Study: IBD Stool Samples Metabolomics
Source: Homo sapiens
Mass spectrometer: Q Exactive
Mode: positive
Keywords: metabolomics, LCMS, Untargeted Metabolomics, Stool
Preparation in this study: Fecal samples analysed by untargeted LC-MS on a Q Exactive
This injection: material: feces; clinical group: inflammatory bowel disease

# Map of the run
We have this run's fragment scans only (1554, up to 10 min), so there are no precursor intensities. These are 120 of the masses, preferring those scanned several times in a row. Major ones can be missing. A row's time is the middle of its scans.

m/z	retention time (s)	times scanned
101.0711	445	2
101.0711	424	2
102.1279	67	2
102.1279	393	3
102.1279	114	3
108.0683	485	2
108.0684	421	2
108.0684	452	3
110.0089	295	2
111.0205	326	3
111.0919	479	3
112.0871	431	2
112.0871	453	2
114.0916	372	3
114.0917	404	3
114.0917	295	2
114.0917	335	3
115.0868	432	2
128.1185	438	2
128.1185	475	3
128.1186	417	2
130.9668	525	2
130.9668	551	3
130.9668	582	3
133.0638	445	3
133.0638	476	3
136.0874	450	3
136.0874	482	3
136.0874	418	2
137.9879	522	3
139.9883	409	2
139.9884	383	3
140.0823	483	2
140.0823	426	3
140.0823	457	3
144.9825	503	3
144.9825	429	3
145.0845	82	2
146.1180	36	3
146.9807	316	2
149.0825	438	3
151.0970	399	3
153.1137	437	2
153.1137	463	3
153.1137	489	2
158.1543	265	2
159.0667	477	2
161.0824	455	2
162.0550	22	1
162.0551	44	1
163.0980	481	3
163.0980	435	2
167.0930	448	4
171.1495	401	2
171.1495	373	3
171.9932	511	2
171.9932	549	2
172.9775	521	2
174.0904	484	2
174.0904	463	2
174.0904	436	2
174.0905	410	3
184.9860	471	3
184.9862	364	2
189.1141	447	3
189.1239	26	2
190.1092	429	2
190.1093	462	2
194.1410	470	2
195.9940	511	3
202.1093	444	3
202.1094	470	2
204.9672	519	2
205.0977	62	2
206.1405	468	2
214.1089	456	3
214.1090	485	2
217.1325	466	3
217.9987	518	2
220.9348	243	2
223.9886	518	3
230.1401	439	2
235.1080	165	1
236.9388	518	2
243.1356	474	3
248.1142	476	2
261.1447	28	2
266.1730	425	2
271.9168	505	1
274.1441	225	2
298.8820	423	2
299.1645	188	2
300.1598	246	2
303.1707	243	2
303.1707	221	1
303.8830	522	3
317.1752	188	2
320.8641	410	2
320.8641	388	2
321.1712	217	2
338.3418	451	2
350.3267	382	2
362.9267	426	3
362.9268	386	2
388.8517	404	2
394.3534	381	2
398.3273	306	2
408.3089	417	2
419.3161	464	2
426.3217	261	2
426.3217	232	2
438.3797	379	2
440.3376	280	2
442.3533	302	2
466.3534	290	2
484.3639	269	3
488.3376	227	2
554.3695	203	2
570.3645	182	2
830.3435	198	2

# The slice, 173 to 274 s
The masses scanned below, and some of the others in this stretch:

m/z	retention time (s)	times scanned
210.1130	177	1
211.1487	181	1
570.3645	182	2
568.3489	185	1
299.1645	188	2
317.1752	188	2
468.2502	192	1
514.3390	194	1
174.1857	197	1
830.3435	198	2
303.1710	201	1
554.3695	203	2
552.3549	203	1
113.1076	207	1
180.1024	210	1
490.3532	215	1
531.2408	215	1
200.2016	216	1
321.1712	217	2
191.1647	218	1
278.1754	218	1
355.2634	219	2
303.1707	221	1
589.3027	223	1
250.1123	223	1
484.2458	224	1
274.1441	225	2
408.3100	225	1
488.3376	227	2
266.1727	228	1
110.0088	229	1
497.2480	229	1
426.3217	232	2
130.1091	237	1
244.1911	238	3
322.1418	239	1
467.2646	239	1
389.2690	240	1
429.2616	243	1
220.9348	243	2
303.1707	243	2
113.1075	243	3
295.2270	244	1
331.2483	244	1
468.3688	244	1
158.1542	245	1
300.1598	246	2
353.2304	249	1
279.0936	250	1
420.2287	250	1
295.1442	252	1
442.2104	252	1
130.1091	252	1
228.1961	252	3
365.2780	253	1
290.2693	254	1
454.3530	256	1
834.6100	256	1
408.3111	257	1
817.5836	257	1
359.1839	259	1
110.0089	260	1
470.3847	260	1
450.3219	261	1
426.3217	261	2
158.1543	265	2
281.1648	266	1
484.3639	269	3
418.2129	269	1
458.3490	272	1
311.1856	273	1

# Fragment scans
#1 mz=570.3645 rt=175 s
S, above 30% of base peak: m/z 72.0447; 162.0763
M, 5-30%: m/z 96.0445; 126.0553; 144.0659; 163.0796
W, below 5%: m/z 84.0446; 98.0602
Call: Ion C30H52NO9+, likely [M+H]+ of C30H51NO9; structure open. Class: Steroids and steroid derivatives.
Annotated peaks:
162.0763: C6H12NO4+
144.0659: C6H10NO3+
126.0553: C6H8NO2+
98.0602: C5H8NO+
96.0445: C5H6NO+
84.0446: C4H6NO+
72.0447: C3H6NO+

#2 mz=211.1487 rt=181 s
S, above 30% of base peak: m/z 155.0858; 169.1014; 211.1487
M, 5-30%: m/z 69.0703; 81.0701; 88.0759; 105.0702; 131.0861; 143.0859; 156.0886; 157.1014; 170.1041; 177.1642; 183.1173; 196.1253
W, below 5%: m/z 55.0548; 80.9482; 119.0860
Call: The ion is C16H19+.
Annotated peaks:
211.1487: C16H19+ (precursor)
183.1173: C14H15+ (C2H4 lost)
169.1014: C13H13+ (C3H6 lost)
157.1014: C12H13+ (C4H6 lost)
155.0858: C12H11+ (C4H8 lost)
143.0859: C11H11+ (C5H8 lost)
131.0861: C10H11+ (C6H8 lost)
119.0860: C9H11+ (C7H8 lost)
105.0702: C8H9+ (C8H10 lost)
81.0701: C6H9+ (C10H10 lost)
69.0703: C5H9+ (C11H10 lost)
55.0548: C4H7+ (C12H12 lost)
Candidates for C16H20O [M+H-H2O]+, with the chance of each:
13-methyl-4,4-bisnor-8,11,13-podocarpatrien-3-one, Cc1ccc2c(c1)CCC1CC(=O)CCC21C 0.11
not listed 0.89

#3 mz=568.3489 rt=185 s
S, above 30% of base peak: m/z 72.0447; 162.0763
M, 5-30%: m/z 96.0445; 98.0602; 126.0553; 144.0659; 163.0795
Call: Tentative formulas, best first: C30H50NO9+ 0.80. Small ions: 162.0763 C6H12NO4+, 144.0659 C6H10NO3+, 126.0553 C6H8NO2+, 98.0602 C5H8NO+, 96.0445 C5H6NO+, 72.0447 C3H6NO+.

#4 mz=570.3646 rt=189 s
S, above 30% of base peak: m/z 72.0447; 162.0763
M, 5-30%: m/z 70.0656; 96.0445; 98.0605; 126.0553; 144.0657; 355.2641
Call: Ion C30H52NO9+, likely [M+H]+ of C30H51NO9; structure open. Class: Steroids and steroid derivatives.
Annotated peaks:
162.0763: C6H12NO4+
144.0657: C6H10NO3+
126.0553: C6H8NO2+
98.0605: C5H8NO+
96.0445: C5H6NO+
72.0447: C3H6NO+
70.0656: C4H8N+

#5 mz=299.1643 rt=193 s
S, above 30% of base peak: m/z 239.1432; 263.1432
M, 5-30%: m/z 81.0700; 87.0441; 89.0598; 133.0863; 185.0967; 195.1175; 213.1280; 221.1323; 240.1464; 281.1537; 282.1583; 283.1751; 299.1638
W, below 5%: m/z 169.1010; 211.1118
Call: The ion is C19H23O3+.
Annotated peaks:
299.1638: C19H23O3+ (precursor)
281.1537: C19H21O2+ (H2O lost)
263.1432: C19H19O+ (2 H2O lost)
239.1432: C17H19O+ (C2H4O2 lost)
221.1323: C17H17+ (C2H6O3 lost)
213.1280: C15H17O+ (C4H6O2 lost)
211.1118: C15H15O+ (C4H8O2 lost)
195.1175: C15H15+ (C4H8O3 lost)
185.0967: C13H13O+ (C6H10O2 lost)
169.1010: C13H13+ (C6H10O3 lost)
87.0441: C4H7O2+
81.0700: C6H9+

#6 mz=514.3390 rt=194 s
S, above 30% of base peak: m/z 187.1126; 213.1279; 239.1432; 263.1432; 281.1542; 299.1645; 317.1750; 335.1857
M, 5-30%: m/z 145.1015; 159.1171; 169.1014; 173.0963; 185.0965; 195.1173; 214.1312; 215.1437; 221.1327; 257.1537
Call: Small ions: 169.1014 C13H13+, 159.1171 C12H15+, 145.1015 C11H13+.

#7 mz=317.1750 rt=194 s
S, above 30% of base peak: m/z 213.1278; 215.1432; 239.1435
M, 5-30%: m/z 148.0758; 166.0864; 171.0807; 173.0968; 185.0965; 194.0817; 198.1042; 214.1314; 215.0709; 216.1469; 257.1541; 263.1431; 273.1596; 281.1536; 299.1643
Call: Best ion formula, uncertain: C19H25O4+.
Annotated peaks:
299.1643: C19H23O3+ (H2O lost)
281.1536: C19H21O2+ (2 H2O lost)
263.1431: C19H19O+ (3 H2O lost)
257.1541: C17H21O2+ (C2H4O2 lost)
239.1435: C17H19O+ (C2H6O3 lost)
215.1432: C15H19O+ (C4H6O3 lost)
215.0709: C13H11O3+ (C6H14O lost)
213.1278: C15H17O+ (C4H8O3 lost)
185.0965: C13H13O+ (C6H12O3 lost)
173.0968: C12H13O+ (C7H12O3 lost)
171.0807: C12H11O+ (C7H14O3 lost)

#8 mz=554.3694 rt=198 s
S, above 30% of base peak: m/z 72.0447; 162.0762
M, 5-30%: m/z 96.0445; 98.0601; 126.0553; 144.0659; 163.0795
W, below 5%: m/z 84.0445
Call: The ion is C30H52NO8+.
Annotated peaks:
162.0762: C6H12NO4+
144.0659: C6H10NO3+
126.0553: C6H8NO2+
98.0601: C5H8NO+
96.0445: C5H6NO+
84.0445: C4H6NO+
72.0447: C3H6NO+

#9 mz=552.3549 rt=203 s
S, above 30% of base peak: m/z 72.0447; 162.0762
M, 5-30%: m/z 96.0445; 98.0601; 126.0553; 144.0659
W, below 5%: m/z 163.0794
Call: Tentative formulas, best first: C30H50NO8+ 0.24. Small ions: 162.0762 C6H12NO4+, 144.0659 C6H10NO3+, 126.0553 C6H8NO2+, 98.0601 C5H8NO+, 96.0445 C5H6NO+, 72.0447 C3H6NO+.

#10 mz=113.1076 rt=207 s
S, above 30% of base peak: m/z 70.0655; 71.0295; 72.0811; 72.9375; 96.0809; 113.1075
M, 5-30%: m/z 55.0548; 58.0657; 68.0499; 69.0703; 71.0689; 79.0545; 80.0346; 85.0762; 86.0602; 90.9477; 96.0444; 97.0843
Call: The ion is C6H13N2+.
Annotated peaks:
113.1075: C6H13N2+ (precursor)
96.0809: C6H10N+ (NH3 lost)
85.0762: C4H9N2+ (C2H4 lost)
72.0811: C4H10N+ (C2H3N lost)
70.0655: C4H8N+ (C2H5N lost)
69.0703: C5H9+ (CH4N2 lost)
68.0499: C4H6N+ (C2H7N lost)
58.0657: C3H8N+ (C3H5N lost)
55.0548: C4H7+ (C2H6N2 lost)

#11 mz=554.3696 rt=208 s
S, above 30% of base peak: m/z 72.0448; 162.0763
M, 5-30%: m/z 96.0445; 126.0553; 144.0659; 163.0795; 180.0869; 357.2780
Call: Ion C30H52NO8+, likely [M+H]+ of C30H51NO8; structure open. Class: Steroids and steroid derivatives.
Annotated peaks:
180.0869: C6H14NO5+
162.0763: C6H12NO4+
144.0659: C6H10NO3+
126.0553: C6H8NO2+
96.0445: C5H6NO+
72.0448: C3H6NO+

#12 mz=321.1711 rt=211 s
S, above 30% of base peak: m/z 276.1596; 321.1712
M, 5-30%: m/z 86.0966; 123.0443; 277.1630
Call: Small ions: 123.0443 C7H7O2+, 86.0966 C5H12N+.

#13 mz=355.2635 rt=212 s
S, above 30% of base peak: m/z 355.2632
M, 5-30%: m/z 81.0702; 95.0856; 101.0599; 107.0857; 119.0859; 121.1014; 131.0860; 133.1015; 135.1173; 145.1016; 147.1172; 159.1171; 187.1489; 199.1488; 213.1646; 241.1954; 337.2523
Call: The ion is C24H35O2+. Class: Steroids and steroid derivatives.
Annotated peaks:
355.2632: C24H35O2+ (precursor)
337.2523: C24H33O+ (H2O lost)
241.1954: C18H25+ (C6H10O2 lost)
213.1646: C16H21+ (C8H14O2 lost)
199.1488: C15H19+ (C9H16O2 lost)
187.1489: C14H19+ (C10H16O2 lost)
159.1171: C12H15+ (C12H20O2 lost)
147.1172: C11H15+
145.1016: C11H13+
135.1173: C10H15+
133.1015: C10H13+
131.0860: C10H11+
121.1014: C9H13+
119.0859: C9H11+
107.0857: C8H11+
101.0599: C5H9O2+
95.0856: C7H11+
81.0702: C6H9+

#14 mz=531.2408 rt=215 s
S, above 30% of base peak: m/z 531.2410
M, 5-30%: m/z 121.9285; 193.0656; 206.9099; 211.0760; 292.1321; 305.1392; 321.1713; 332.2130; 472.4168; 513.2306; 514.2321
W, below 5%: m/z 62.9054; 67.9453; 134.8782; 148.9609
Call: Ion C28H36N4NaO3S+, likely [M+Na]+ of C28H36N4O3S; structure open. Class: Diazinanes. Another ion of the same compound would help confirm this.
Annotated peaks:
531.2410: C28H36N4NaO3S+ (precursor)
513.2306: C28H34N4NaO2S+ (H2O lost)
321.1713: C19H21N4O+
305.1392: C18H20NNaO2+•
292.1321: C17H19NNaO2+

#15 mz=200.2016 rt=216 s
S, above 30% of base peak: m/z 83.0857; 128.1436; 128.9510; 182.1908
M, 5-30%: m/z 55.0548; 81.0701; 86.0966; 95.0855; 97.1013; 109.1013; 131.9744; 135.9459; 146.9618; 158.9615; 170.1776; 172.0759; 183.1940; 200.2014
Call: Best ion formula, uncertain: C12H26NO+.
Annotated peaks:
200.2014: C12H26NO+ (precursor)
182.1908: C12H24N+ (H2O lost)
128.1436: C8H18N+ (C4H8O lost)
109.1013: C8H13+
97.1013: C7H13+ (C5H13NO lost)
95.0855: C7H11+
86.0966: C5H12N+ (C7H14O lost)
83.0857: C6H11+ (C6H15NO lost)
81.0701: C6H9+
55.0548: C4H7+ (C8H19NO lost)

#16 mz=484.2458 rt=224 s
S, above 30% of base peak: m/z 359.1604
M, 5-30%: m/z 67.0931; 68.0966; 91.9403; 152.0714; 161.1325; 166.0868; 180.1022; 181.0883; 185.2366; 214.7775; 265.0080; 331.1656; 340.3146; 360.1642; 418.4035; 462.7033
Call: Ion C26H34N3O6+, likely [M+H]+ of C26H33N3O6; structure open. Class: Tetrapyrroles and derivatives.
Annotated peaks:
359.1604: C19H23N2O5+ (C7H11NO lost)
331.1656: C18H23N2O4+ (C8H11NO2 lost)
180.1022: C10H14NO2+
166.0868: C9H12NO2+
161.1325: C12H17+
152.0714: C8H10NO2+

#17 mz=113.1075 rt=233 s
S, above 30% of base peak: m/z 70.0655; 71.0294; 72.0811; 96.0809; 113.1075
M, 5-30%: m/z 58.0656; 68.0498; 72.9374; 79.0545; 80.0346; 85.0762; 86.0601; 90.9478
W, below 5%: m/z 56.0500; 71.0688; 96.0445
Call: The ion is C6H13N2+.
Annotated peaks:
113.1075: C6H13N2+ (precursor)
96.0809: C6H10N+ (NH3 lost)
85.0762: C4H9N2+ (C2H4 lost)
72.0811: C4H10N+ (C2H3N lost)
70.0655: C4H8N+ (C2H5N lost)
68.0498: C4H6N+ (C2H7N lost)
58.0656: C3H8N+ (C3H5N lost)
56.0500: C3H6N+ (C3H7N lost)

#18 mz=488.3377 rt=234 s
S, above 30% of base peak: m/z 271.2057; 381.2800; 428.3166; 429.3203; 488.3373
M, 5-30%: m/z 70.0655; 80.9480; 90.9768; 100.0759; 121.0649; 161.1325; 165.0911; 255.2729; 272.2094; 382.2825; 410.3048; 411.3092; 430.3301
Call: Ion C29H46NO5+, likely [M+H]+ of C29H45NO5; structure open. Class: Steroids and steroid derivatives.
Annotated peaks:
488.3373: C29H46NO5+ (precursor)
428.3166: C27H42NO3+ (C2H4O2 lost)
410.3048: C24H42O5+•
381.2800: C26H37O2+ (C3H9NO3 lost)
271.2057: C19H27O+
165.0911: C10H13O2+
161.1325: C12H17+
121.0649: C8H9O+
100.0759: C5H10NO+
70.0655: C4H8N+

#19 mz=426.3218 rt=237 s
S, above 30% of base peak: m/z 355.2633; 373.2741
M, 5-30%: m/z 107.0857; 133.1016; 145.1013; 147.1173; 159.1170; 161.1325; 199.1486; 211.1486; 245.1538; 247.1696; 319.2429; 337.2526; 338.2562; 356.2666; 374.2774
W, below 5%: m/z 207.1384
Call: [M+NH4]+ of C24H40O5. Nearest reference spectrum cholic acid, CC(CCC(=O)O)C1CCC2C3C(O)CC4CC(O)CCC4(C)C3CC(O)C12C; the fit is partial, so an isomer is as likely.
Annotated peaks:
373.2741: C24H37O3+ (2 H2O + NH3 lost)
355.2633: C24H35O2+
337.2526: C24H33O+
199.1486: C15H19+
161.1325: C12H17+
159.1170: C12H15+
147.1173: C11H15+
145.1013: C11H13+
133.1016: C10H13+
107.0857: C8H11+

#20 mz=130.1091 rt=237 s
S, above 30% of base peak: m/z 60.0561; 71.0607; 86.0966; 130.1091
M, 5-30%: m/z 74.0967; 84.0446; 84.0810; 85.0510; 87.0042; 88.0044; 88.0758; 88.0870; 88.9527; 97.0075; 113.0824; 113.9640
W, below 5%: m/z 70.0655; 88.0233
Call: Ion C4H12N5+, likely [M+H]+ of C4H11N5; structure open. Class: Organonitrogen compounds.
Annotated peaks:
130.1091: C4H12N5+ (precursor)
113.0824: C4H9N4+ (NH3 lost)
88.0870: C3H10N3+ (CH2N2 lost)
71.0607: C3H7N2+ (CH5N3 lost)

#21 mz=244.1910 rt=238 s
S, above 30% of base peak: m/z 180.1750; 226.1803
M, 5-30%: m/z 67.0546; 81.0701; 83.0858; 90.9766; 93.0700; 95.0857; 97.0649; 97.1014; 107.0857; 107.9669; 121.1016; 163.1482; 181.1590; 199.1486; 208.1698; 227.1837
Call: Ion C13H26NO3+, likely [M+H]+ of C13H25NO3; structure open. Class: Fatty Acyls.
Annotated peaks:
226.1803: C13H24NO2+ (H2O lost)
208.1698: C13H22NO+ (2 H2O lost)
181.1590: C12H21O+ (CH5NO2 lost)
180.1750: C12H22N+ (CH2O2 + H2O lost)
163.1482: C12H19+
121.1016: C9H13+
107.0857: C8H11+
97.1014: C7H13+ (C6H13NO3 lost)
97.0649: C6H9O+ (C7H17NO2 lost)
95.0857: C7H11+ (C6H15NO3 lost)
93.0700: C7H9+
83.0858: C6H11+ (C7H15NO3 lost)
81.0701: C6H9+ (C7H17NO3 lost)
67.0546: C5H7+ (C8H19NO3 lost)
Candidates for C13H25NO3 [M+H]+, with the chance of each:
13-amino-13-oxotridecanoic acid, NC(=O)CCCCCCCCCCCC(=O)O (in silico) 0.21
not listed 0.79

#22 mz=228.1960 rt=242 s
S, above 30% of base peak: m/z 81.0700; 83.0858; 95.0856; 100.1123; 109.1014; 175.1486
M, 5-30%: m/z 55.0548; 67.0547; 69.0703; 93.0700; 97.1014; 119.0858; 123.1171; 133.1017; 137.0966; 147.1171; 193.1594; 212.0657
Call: The ion is C13H26NO2+. Class: Fatty Acyls.
Annotated peaks:
193.1594: C13H21O+ (H2O + NH3 lost)
175.1486: C13H19+ (2 H2O + NH3 lost)
147.1171: C11H15+
133.1017: C10H13+
123.1171: C9H15+ (C4H11NO2 lost)
119.0858: C9H11+
109.1014: C8H13+ (C5H13NO2 lost)
100.1123: C6H14N+ (C7H12O2 lost)
97.1014: C7H13+ (C6H13NO2 lost)
95.0856: C7H11+ (C6H15NO2 lost)
93.0700: C7H9+
83.0858: C6H11+ (C7H15NO2 lost)
81.0700: C6H9+ (C7H17NO2 lost)
69.0703: C5H9+ (C8H17NO2 lost)
67.0547: C5H7+ (C8H19NO2 lost)
55.0548: C4H7+ (C9H19NO2 lost)

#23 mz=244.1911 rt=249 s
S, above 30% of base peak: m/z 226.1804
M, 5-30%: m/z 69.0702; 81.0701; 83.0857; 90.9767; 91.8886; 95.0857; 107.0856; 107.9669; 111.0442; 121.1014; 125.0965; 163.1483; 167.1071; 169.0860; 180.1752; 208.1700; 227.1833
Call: Ion C13H26NO3+, likely [M+H]+ of C13H25NO3; structure open.
Annotated peaks:
226.1804: C13H24NO2+ (H2O lost)
208.1700: C13H22NO+ (2 H2O lost)
180.1752: C12H22N+ (CH2O2 + H2O lost)
167.1071: C10H15O2+
163.1483: C12H19+
125.0965: C8H13O+ (C5H13NO2 lost)
121.1014: C9H13+
111.0442: C6H7O2+
107.0856: C8H11+
95.0857: C7H11+ (C6H15NO3 lost)
83.0857: C6H11+ (C7H15NO3 lost)
81.0701: C6H9+ (C7H17NO3 lost)
69.0702: C5H9+ (C8H17NO3 lost)
Candidates for C13H25NO3 [M+H]+, with the chance of each:
13-amino-13-oxotridecanoic acid, NC(=O)CCCCCCCCCCCC(=O)O (in silico) 0.21
not listed 0.79

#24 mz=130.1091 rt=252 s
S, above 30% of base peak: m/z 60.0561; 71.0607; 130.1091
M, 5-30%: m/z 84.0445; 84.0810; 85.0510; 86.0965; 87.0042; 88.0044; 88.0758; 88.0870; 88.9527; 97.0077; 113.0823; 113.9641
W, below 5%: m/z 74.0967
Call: Ion C4H12N5+, likely [M+H]+ of C4H11N5; structure open. Class: Organonitrogen compounds.
Annotated peaks:
130.1091: C4H12N5+ (precursor)
113.0823: C4H9N4+ (NH3 lost)
88.0870: C3H10N3+ (CH2N2 lost)
71.0607: C3H7N2+ (CH5N3 lost)

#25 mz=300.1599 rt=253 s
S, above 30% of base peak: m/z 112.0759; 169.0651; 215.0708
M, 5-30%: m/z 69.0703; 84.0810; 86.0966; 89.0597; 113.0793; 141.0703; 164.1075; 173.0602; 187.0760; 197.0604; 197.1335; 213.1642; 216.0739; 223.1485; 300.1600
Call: Ion C18H22NO3+, likely [M+H]+ of C18H21NO3; structure open.
Annotated peaks:
300.1600: C18H22NO3+ (precursor)
223.1485: C17H19+ (CH3NO3 lost)
215.0708: C13H11O3+ (C5H11N lost)
213.1642: C16H21+ (C2HNO3 lost)
197.1335: C15H17+ (C3H5NO3 lost)
197.0604: C13H9O2+ (C5H13NO lost)
187.0760: C12H11O2+ (C6H11NO lost)
173.0602: C11H9O2+ (C7H13NO lost)
169.0651: C12H9O+ (C6H13NO2 lost)
164.1075: C10H14NO+ (C8H8O2 lost)
141.0703: C11H9+ (C7H13NO3 lost)
112.0759: C6H10NO+ (C12H12O2 lost)
86.0966: C5H12N+
84.0810: C5H10N+
69.0703: C5H9+
Candidates for C18H21NO3 [M+H]+, with the chance of each:
O=C(C=CC=CC=Cc1ccc(O)c(O)c1)N1CCCCC1 0.45
O=C(CC=CC=Cc1ccc2c(c1)OCO2)N1CCCCC1 0.09
not listed 0.46

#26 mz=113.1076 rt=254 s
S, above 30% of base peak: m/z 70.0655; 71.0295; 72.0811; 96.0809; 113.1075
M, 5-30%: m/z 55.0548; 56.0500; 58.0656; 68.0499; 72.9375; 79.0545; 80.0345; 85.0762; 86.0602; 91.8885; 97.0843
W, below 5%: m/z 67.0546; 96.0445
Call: The ion is C6H13N2+.
Annotated peaks:
113.1075: C6H13N2+ (precursor)
96.0809: C6H10N+ (NH3 lost)
85.0762: C4H9N2+ (C2H4 lost)
72.0811: C4H10N+ (C2H3N lost)
70.0655: C4H8N+ (C2H5N lost)
68.0499: C4H6N+ (C2H7N lost)
67.0546: C5H7+ (CH6N2 lost)
58.0656: C3H8N+ (C3H5N lost)
56.0500: C3H6N+ (C3H7N lost)
55.0548: C4H7+ (C2H6N2 lost)

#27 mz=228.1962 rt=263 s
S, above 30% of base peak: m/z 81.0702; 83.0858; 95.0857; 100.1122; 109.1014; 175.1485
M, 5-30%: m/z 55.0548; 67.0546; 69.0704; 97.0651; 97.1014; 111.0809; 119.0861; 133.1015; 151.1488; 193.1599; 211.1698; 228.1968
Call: The ion is C13H26NO2+. Class: Fatty Acyls.
Annotated peaks:
228.1968: C13H26NO2+ (precursor)
211.1698: C13H23O2+ (NH3 lost)
193.1599: C13H21O+ (H2O + NH3 lost)
175.1485: C13H19+ (2 H2O + NH3 lost)
151.1488: C11H19+ (C2H7NO2 lost)
133.1015: C10H13+
119.0861: C9H11+
111.0809: C7H11O+ (C6H15NO lost)
109.1014: C8H13+ (C5H13NO2 lost)
100.1122: C6H14N+ (C7H12O2 lost)
97.1014: C7H13+ (C6H13NO2 lost)
97.0651: C6H9O+ (C7H17NO lost)
95.0857: C7H11+ (C6H15NO2 lost)
83.0858: C6H11+ (C7H15NO2 lost)
81.0702: C6H9+ (C7H17NO2 lost)
69.0704: C5H9+ (C8H17NO2 lost)
67.0546: C5H7+ (C8H19NO2 lost)
55.0548: C4H7+ (C9H19NO2 lost)

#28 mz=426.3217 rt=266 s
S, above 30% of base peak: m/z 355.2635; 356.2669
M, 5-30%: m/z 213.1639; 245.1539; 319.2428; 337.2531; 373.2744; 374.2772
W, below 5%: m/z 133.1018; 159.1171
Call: cholic acid, CC(CCC(=O)O)C1CCC2C3C(O)CC4CC(O)CCC4(C)C3CC(O)C12C or a close isomer (C24H40O5, [M+NH4]+). Class: Steroids and steroid derivatives.
Annotated peaks:
373.2744: C24H37O3+ (2 H2O + NH3 lost)
355.2635: C24H35O2+
337.2531: C24H33O+
213.1639: C16H21+
159.1171: C12H15+
133.1018: C10H13+
Candidates for C24H40O5 [M+NH4]+, with the chance of each:
cholic acid, CC(CCC(=O)O)C1CCC2C3C(O)CC4CC(O)CCC4(C)C3CC(O)C12C 0.45
Muricholic acid, CC(CCC(=O)O)C1CCC2C3C(O)C(O)C4CC(O)CCC4(C)C3CCC12C 0.10
CC(CCC(=O)O)C1C(O)CC2C3C(O)CC4CCCCC4(C)C3CC(O)C21C 0.07
CC(CCC(=O)O)C1CC(O)C2C3CCC4CC(O)CCC4(C)C3C(O)CC12C 0.05
1,3,12-Trihydroxycholan-24-oic acid, CC(CCC(=O)O)C1CCC2C3CCC4CC(O)CC(O)C4(C)C3CC(O)C12C 0.04
not listed 0.29

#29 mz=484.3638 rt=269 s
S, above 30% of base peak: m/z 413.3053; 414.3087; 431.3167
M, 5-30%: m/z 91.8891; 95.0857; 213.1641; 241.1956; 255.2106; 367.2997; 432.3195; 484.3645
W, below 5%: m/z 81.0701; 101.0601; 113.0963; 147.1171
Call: Ion C27H50NO6+, likely [M+NH4]+ of C27H46O6; structure open. Class: Steroids and steroid derivatives.
Annotated peaks:
484.3645: C27H50NO6+ (precursor)
431.3167: C27H43O4+ (2 H2O + NH3 lost)
413.3053: C27H41O3+
367.2997: C26H39O+
255.2106: C19H27+
241.1956: C18H25+
213.1641: C16H21+
147.1171: C11H15+
113.0963: C7H13O+
101.0601: C5H9O2+
95.0857: C7H11+
81.0701: C6H9+
Candidates for C27H46O6 [M+NH4]+, with the chance of each:
CC(CCC(O)C(C)C(=O)O)C1CCC2C3C(O)CC4CC(O)CCC4(C)C3CC(O)C12C 0.13
CC(CCCC(C)(O)C(=O)O)C1CCC2C3C(O)CC4CC(O)CCC4(C)C3CC(O)C12C 0.11
CC(CCC(O)C(C)C(=O)O)C1C(O)CC2C3C(O)CC4CC(O)CCC4(C)C3CCC21C 0.03
not listed 0.73

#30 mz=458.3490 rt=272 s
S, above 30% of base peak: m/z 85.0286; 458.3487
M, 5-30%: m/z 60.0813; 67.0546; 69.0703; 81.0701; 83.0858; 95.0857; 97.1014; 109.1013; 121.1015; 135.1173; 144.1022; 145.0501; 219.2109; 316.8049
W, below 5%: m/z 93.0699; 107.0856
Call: acylcarnitine; CAR 18:1;O2; C25H47NO6; [M+H]+.
Annotated peaks:
458.3487: C25H48NO6+ (precursor)
219.2109: C16H27+
145.0501: C6H9O4+
144.1022: C7H14NO2+
135.1173: C10H15+
121.1015: C9H13+
109.1013: C8H13+
107.0856: C8H11+
97.1014: C7H13+
95.0857: C7H11+
93.0699: C7H9+
85.0286: C4H5O2+
83.0858: C6H11+
81.0701: C6H9+
69.0703: C5H9+
67.0546: C5H7+
60.0813: C3H10N+

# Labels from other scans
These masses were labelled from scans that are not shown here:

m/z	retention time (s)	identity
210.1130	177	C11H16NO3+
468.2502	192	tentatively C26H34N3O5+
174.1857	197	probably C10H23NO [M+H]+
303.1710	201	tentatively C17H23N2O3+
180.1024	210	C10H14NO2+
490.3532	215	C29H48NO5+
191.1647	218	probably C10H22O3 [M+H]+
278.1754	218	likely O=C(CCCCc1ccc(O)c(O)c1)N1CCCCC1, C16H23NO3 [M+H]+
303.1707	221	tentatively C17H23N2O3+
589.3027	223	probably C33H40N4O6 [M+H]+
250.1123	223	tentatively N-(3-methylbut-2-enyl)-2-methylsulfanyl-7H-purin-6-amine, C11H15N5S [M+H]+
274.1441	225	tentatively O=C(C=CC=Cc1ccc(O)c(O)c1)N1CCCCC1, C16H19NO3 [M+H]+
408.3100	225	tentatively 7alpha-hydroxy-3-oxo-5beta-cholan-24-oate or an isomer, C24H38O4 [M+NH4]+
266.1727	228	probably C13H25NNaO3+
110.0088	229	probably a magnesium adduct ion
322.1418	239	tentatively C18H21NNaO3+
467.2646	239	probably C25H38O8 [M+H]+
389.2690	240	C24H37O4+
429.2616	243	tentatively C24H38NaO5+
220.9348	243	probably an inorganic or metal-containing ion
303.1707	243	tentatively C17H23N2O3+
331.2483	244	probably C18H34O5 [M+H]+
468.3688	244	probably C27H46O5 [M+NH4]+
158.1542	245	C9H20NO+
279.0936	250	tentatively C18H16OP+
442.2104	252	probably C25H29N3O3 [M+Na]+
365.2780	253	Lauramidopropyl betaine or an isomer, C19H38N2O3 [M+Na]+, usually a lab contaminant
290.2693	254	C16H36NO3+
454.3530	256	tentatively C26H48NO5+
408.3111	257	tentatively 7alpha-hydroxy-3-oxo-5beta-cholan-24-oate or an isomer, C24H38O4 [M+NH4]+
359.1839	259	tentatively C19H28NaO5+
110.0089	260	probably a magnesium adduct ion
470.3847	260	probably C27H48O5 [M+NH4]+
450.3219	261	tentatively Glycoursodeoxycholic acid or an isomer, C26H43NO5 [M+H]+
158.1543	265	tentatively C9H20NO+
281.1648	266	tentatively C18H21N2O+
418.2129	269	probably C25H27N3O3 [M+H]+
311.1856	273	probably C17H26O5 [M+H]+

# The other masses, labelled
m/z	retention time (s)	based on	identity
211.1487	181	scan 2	C16H19+
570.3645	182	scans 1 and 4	probably C30H51NO9 [M+H]+
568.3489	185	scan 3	unassigned
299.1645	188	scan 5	C19H23O3+
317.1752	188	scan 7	tentatively C19H25O4+
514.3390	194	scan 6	unassigned
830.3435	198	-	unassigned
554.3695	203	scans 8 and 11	probably C30H51NO8 [M+H]+
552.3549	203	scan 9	unassigned
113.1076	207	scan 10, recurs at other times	C6H13N2+ (perhaps background, or a peak's tail)
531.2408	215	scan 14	probably C28H36N4O3S [M+Na]+
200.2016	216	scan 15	tentatively C12H26NO+
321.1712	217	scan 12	unassigned
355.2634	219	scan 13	C24H35O2+
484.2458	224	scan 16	probably C26H33N3O6 [M+H]+
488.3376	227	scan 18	probably C29H45NO5 [M+H]+
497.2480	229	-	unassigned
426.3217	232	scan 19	tentatively cholic acid or an isomer, C24H40O5 [M+NH4]+
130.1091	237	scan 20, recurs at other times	probably C4H11N5 [M+H]+ (perhaps background, or a peak's tail)
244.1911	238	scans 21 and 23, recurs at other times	probably C13H25NO3 [M+H]+ (perhaps background, or a peak's tail)
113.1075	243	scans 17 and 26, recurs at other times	C6H13N2+ (perhaps background, or a peak's tail)
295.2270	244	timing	probably [M+H-2H2O]+ of the molecule that gives 331.2483 (C18H34O5)
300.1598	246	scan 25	probably C18H21NO3 [M+H]+
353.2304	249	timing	probably [M+Na]+ of the molecule that gives 331.2483 (C18H34O5)
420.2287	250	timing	probably [M+H]+ of the molecule that gives 442.2104 (C25H29N3O3)
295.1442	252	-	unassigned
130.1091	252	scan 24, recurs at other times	probably C4H11N5 [M+H]+ (perhaps background, or a peak's tail)
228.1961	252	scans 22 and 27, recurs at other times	C13H26NO2+ (perhaps background, or a peak's tail)
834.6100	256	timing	probably [2M+NH4]+ of the molecule that gives 426.3217 (cholic acid or an isomer)
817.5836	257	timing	probably [2M+H]+ of the molecule that gives 426.3217 (cholic acid or an isomer)
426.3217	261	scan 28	cholic acid or an isomer, C24H40O5 [M+NH4]+
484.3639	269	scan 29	probably C27H46O6 [M+NH4]+
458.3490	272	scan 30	CAR 18:1;O2, C25H47NO6 [M+H]+

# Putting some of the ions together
- At 244 s, 3 masses probably come from one molecule, C18H34O5: 331.2483 [M+H]+, 353.2304 [M+Na]+ and 295.2270 [M+H-2H2O]+.
- At 252 s, 2 masses probably come from one molecule, C25H29N3O3: 442.2104 [M+Na]+ and 420.2287 [M+H]+.
- At 261 s, 3 masses probably come from one molecule, cholic acid or an isomer (C24H40O5): 426.3217 [M+NH4]+, 817.5836 [2M+H]+ and 834.6100 [2M+NH4]+.